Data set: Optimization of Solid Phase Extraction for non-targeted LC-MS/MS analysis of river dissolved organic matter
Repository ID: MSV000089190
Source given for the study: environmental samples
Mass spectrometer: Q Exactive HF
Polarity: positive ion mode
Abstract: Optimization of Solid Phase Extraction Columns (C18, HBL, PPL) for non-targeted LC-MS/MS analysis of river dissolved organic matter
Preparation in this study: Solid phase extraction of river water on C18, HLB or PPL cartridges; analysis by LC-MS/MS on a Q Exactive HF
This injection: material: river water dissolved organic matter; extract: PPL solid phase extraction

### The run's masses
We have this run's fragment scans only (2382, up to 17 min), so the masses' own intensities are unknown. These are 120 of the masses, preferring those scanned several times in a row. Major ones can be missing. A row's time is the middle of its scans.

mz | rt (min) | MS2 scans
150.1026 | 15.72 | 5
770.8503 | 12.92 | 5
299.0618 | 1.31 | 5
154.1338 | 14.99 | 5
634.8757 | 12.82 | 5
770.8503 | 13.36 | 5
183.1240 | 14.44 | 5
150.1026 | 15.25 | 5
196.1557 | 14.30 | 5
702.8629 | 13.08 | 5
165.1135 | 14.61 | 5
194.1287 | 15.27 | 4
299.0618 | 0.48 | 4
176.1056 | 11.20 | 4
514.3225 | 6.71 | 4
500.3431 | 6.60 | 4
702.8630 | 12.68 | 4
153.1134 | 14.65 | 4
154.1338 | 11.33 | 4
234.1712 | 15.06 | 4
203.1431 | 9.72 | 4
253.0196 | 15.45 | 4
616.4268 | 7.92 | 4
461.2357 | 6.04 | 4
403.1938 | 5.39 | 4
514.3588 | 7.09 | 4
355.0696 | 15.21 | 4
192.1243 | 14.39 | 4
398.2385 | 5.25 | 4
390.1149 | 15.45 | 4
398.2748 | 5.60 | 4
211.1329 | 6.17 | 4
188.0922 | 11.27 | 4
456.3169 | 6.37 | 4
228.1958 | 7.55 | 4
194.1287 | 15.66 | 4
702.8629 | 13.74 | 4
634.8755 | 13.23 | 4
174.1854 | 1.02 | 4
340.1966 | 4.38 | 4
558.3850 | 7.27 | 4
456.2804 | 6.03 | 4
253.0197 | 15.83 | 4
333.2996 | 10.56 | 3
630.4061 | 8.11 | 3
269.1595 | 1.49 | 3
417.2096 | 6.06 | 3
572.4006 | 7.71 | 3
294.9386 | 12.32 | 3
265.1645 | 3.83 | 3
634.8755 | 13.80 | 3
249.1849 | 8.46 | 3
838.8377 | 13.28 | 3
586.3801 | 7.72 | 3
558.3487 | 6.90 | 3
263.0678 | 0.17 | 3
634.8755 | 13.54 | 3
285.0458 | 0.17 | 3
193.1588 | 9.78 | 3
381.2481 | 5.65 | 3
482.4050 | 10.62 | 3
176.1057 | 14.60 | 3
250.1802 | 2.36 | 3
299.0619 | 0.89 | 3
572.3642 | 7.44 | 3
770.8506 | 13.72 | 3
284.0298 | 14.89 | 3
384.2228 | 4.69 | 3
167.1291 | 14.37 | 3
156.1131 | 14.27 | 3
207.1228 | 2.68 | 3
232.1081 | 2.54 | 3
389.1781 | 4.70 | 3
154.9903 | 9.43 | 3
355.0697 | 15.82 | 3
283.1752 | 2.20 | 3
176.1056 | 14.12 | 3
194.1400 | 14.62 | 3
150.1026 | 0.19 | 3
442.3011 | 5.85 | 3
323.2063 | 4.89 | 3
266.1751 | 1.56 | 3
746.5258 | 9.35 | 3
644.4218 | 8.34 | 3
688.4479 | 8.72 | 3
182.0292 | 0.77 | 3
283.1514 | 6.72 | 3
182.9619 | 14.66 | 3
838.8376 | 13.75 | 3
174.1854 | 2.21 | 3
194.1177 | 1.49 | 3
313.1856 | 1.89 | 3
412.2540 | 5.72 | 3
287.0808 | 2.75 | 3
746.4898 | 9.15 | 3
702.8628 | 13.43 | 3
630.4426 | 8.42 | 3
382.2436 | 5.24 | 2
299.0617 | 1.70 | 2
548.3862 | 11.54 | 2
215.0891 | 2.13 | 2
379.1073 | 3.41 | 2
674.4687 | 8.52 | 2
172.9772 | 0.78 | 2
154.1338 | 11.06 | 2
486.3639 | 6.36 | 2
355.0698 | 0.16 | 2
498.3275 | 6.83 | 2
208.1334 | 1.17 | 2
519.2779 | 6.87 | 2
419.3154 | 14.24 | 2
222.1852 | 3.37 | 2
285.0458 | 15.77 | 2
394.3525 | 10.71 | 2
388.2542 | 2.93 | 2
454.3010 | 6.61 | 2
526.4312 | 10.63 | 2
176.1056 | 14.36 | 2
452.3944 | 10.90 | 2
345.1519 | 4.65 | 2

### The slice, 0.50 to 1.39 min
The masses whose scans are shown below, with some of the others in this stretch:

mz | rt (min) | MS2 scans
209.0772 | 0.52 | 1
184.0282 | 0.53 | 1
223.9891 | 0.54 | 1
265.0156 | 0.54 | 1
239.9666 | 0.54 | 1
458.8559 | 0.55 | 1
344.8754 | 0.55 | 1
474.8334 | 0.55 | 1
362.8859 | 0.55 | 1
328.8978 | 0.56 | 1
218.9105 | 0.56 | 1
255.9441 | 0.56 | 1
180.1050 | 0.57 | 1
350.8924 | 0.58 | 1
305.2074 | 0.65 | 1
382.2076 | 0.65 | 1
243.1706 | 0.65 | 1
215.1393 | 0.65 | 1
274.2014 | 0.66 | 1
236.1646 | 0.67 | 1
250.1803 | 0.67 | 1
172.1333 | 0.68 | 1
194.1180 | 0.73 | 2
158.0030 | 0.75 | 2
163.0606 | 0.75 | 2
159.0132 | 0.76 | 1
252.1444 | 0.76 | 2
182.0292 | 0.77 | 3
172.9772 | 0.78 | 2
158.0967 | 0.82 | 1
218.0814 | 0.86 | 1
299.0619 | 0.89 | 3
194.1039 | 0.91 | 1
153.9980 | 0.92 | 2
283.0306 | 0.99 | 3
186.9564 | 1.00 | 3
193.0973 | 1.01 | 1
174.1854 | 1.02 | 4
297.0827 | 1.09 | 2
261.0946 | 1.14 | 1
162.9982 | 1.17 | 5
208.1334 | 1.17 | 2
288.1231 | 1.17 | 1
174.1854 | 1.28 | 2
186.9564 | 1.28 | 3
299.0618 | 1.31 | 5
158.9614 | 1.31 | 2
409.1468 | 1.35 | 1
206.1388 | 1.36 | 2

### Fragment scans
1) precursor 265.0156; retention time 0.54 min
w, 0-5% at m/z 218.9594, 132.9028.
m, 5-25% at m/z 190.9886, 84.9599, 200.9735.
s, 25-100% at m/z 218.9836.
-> Likely metal adduct ion.

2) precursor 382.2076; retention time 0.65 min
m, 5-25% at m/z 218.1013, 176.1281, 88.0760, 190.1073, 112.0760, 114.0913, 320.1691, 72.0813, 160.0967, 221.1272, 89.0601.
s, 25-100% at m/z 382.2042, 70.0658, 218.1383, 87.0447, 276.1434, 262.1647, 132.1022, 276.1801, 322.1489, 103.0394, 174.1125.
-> By mass alone: 174.1125 C8H16NO3+, 160.0967 C7H14NO3+, 132.1022 C6H14NO2+, 114.0913 C6H12NO+, 112.0760 C6H10NO+, 103.0394 C4H7O3+, 89.0601 C4H9O2+, 88.0760 C4H10NO+, 87.0447 C4H7O2+, 72.0813 C4H10N+.

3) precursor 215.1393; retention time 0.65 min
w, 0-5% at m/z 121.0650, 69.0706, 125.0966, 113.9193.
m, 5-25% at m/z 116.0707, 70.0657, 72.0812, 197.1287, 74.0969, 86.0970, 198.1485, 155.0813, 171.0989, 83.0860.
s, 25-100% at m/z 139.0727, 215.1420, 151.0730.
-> By mass alone: 155.0813 C7H11N2O2+, 116.0707 C5H10NO2+, 86.0970 C5H12N+, 83.0860 C6H11+, 74.0969 C4H12N+, 72.0812 C4H10N+.

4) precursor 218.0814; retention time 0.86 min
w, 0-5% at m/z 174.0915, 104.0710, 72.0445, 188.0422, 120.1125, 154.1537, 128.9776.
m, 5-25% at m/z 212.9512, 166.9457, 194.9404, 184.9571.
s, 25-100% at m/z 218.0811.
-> Losses from the precursor: CO2 to 174.0915. By mass alone: 72.0445 C3H6NO+.

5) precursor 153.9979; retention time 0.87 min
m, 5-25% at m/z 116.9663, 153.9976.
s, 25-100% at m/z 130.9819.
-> Likely inorganic or metal-containing ion.

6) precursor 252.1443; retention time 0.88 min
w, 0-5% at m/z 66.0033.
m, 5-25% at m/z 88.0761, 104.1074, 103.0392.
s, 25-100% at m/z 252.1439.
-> Best ion formula, uncertain: C10H22NO6+.
Peak formulas, by exact mass:
m/z 252.1439 precursor
m/z 104.1074 C5H14NO+
m/z 103.0392 C4H7O3+
m/z 88.0761 C4H10NO+

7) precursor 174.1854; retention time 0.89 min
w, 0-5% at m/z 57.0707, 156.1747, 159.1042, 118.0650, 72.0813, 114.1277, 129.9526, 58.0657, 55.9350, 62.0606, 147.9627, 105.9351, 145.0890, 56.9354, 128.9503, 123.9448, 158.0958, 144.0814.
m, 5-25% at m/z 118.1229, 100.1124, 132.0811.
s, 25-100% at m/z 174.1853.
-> Likely 2-(dibutylamino)ethanol, CCCCN(CCO)CCCC (C10H23NO, [M+H]+). Likely class: Organonitrogen compounds.
Peak formulas, by exact mass:
m/z 174.1853 precursor
m/z 156.1747 C10H22N+ loss of H2O
m/z 118.1229 C6H16NO+ (piece *N(CCO)CCCC)
m/z 114.1277 C7H16N+ loss of C3H8O
m/z 100.1124 C6H14N+ loss of C4H10O
m/z 72.0813 C4H10N+
m/z 62.0606 C2H8NO+
m/z 58.0657 C3H8N+
m/z 57.0707 C4H9+ (piece *CCCC)
Chance of each structure for C10H23NO [M+H]+:
2-(dibutylamino)ethanol, CCCCN(CCO)CCCC: 0.79
other: 0.21

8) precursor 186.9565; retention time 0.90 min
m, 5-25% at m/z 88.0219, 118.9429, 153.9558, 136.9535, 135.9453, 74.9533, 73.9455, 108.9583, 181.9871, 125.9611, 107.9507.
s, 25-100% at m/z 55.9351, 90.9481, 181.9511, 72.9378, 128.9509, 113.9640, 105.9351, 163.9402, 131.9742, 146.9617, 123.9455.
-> Likely inorganic or metal-containing ion.

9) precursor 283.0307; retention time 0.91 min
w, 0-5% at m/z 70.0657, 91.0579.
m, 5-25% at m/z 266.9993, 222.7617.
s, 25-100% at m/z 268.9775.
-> Likely inorganic or metal-containing ion.

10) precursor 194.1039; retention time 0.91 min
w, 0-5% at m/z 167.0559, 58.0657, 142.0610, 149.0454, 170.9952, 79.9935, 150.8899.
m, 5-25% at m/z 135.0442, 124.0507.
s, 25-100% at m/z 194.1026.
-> C8H12N5O+; most likely C8H11N5O as [M+H]+. No structure assigned.

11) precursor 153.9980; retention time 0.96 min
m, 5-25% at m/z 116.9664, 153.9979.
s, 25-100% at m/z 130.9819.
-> Likely inorganic or metal-containing ion.

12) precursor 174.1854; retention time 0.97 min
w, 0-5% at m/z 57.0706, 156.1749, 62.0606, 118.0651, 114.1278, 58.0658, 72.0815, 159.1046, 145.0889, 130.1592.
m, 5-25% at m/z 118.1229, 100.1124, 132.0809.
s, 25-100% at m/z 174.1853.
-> Likely 2-(dibutylamino)ethanol, CCCCN(CCO)CCCC (C10H23NO, [M+H]+).
Peak formulas, by exact mass:
m/z 174.1853 precursor
m/z 156.1749 C10H22N+ loss of H2O
m/z 130.1592 C8H20N+ loss of C2H4O
m/z 118.1229 C6H16NO+ (piece *N(CCO)CCCC)
m/z 114.1278 C7H16N+ loss of C3H8O
m/z 100.1124 C6H14N+ loss of C4H10O
m/z 72.0815 C4H10N+
m/z 62.0606 C2H8NO+
m/z 58.0658 C3H8N+
m/z 57.0706 C4H9+ (piece *CCCC)
Chance of each structure for C10H23NO [M+H]+:
2-(dibutylamino)ethanol, CCCCN(CCO)CCCC: 0.81
other: 0.19

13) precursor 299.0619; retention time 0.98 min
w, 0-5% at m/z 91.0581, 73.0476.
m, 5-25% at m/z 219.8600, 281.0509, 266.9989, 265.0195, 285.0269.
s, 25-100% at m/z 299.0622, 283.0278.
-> Likely metal adduct ion.

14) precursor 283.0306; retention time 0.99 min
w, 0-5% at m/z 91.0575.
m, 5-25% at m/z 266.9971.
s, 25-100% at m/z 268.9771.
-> Likely inorganic or metal-containing ion.

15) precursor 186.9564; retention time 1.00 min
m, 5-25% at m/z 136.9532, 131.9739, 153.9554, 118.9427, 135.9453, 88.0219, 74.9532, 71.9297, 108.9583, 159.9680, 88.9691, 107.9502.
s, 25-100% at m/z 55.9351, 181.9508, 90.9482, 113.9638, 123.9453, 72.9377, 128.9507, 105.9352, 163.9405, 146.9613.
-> Likely inorganic or metal-containing ion.

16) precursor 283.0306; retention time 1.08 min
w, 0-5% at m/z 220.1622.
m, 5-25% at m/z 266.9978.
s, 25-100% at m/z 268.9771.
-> Likely inorganic or metal-containing ion.

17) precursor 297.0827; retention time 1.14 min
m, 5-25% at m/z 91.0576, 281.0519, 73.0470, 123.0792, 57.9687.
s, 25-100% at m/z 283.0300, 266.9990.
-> Probably not a sample metabolite as such: iron adduct ion, FeC10H25O4S+.

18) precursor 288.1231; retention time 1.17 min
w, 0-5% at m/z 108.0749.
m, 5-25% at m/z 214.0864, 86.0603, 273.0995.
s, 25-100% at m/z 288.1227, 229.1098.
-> The ion is C16H18NO4+.
Peak formulas, by exact mass:
m/z 288.1227 precursor
m/z 273.0995 C15H15NO4+•
m/z 229.1098 C14H15NO2+•
m/z 214.0864 C13H12NO2+ loss of C3H6O2
m/z 86.0603 C4H8NO+

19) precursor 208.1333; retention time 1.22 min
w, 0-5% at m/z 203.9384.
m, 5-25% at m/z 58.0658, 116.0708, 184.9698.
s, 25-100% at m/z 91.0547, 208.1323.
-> C12H18NO2+; most likely C12H18NO2 as [M]+. No structure assigned.
Peak formulas, by exact mass:
m/z 208.1323 precursor
m/z 116.0708 C5H10NO2+ loss of C7H8
m/z 91.0547 C7H7+
m/z 58.0658 C3H8N+
Chance of each structure for C12H18NO2 [M]+:
CC(=O)OC[N+](C)(C)Cc1ccccc1 (in silico): 0.18
other: 0.82

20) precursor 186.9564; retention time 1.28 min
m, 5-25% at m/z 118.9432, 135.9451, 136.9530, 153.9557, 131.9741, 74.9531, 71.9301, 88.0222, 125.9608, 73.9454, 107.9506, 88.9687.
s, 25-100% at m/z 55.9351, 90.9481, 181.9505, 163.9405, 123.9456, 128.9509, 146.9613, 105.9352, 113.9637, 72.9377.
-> Likely inorganic or metal-containing ion.

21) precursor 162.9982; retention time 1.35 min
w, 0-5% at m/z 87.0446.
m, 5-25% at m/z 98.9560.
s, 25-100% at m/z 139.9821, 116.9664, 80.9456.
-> Likely inorganic or metal-containing ion.

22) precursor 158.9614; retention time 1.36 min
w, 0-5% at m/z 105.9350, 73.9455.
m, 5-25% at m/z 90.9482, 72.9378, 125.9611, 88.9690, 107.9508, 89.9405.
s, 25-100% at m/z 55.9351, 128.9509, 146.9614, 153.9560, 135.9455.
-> Likely salt cluster ion.

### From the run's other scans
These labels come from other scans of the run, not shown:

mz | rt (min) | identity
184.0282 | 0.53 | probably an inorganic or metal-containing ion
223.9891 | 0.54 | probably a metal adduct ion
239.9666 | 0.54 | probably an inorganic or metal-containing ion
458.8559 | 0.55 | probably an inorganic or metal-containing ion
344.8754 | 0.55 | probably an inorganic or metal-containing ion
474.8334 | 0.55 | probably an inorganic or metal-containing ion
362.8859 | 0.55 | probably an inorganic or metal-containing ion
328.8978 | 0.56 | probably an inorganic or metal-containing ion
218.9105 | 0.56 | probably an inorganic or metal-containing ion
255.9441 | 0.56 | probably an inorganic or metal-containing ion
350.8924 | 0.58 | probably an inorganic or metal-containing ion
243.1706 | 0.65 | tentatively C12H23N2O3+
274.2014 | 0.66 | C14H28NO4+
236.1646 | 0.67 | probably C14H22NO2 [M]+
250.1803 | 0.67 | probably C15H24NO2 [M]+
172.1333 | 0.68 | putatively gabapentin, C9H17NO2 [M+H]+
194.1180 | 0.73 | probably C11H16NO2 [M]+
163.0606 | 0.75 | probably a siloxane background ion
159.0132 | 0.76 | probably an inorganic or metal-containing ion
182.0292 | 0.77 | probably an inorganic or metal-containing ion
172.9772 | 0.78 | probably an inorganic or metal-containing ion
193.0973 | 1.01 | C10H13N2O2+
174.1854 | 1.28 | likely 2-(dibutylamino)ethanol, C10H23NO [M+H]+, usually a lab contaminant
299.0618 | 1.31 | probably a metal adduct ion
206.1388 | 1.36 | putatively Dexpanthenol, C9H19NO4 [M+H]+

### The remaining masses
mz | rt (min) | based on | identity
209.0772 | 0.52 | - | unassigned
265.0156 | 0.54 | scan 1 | probably a metal adduct ion
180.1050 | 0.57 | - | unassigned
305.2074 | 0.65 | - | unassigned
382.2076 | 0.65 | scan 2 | unassigned
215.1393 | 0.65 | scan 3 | unassigned
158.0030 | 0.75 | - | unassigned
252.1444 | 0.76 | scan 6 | tentatively C10H22NO6+
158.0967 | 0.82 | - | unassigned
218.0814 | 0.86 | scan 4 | unassigned
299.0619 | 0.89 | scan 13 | probably a metal adduct ion
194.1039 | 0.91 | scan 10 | probably C8H11N5O [M+H]+
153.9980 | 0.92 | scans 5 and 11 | probably an inorganic or metal-containing ion
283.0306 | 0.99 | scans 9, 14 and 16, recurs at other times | probably an inorganic or metal-containing ion (perhaps background, or a peak's tail)
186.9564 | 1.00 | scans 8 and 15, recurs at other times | probably an inorganic or metal-containing ion (perhaps background, or a peak's tail)
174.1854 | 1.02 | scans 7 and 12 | likely 2-(dibutylamino)ethanol, C10H23NO [M+H]+, usually a lab contaminant
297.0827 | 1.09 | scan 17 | probably an iron adduct ion
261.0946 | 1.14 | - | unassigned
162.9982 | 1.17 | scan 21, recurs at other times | probably an inorganic or metal-containing ion (perhaps background, or a peak's tail)
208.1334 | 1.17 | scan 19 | probably C12H18NO2 [M]+
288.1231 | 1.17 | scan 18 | C16H18NO4+
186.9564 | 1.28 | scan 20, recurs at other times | probably an inorganic or metal-containing ion (perhaps background, or a peak's tail)
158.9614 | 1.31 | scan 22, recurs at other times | probably a salt cluster ion (perhaps background, or a peak's tail)
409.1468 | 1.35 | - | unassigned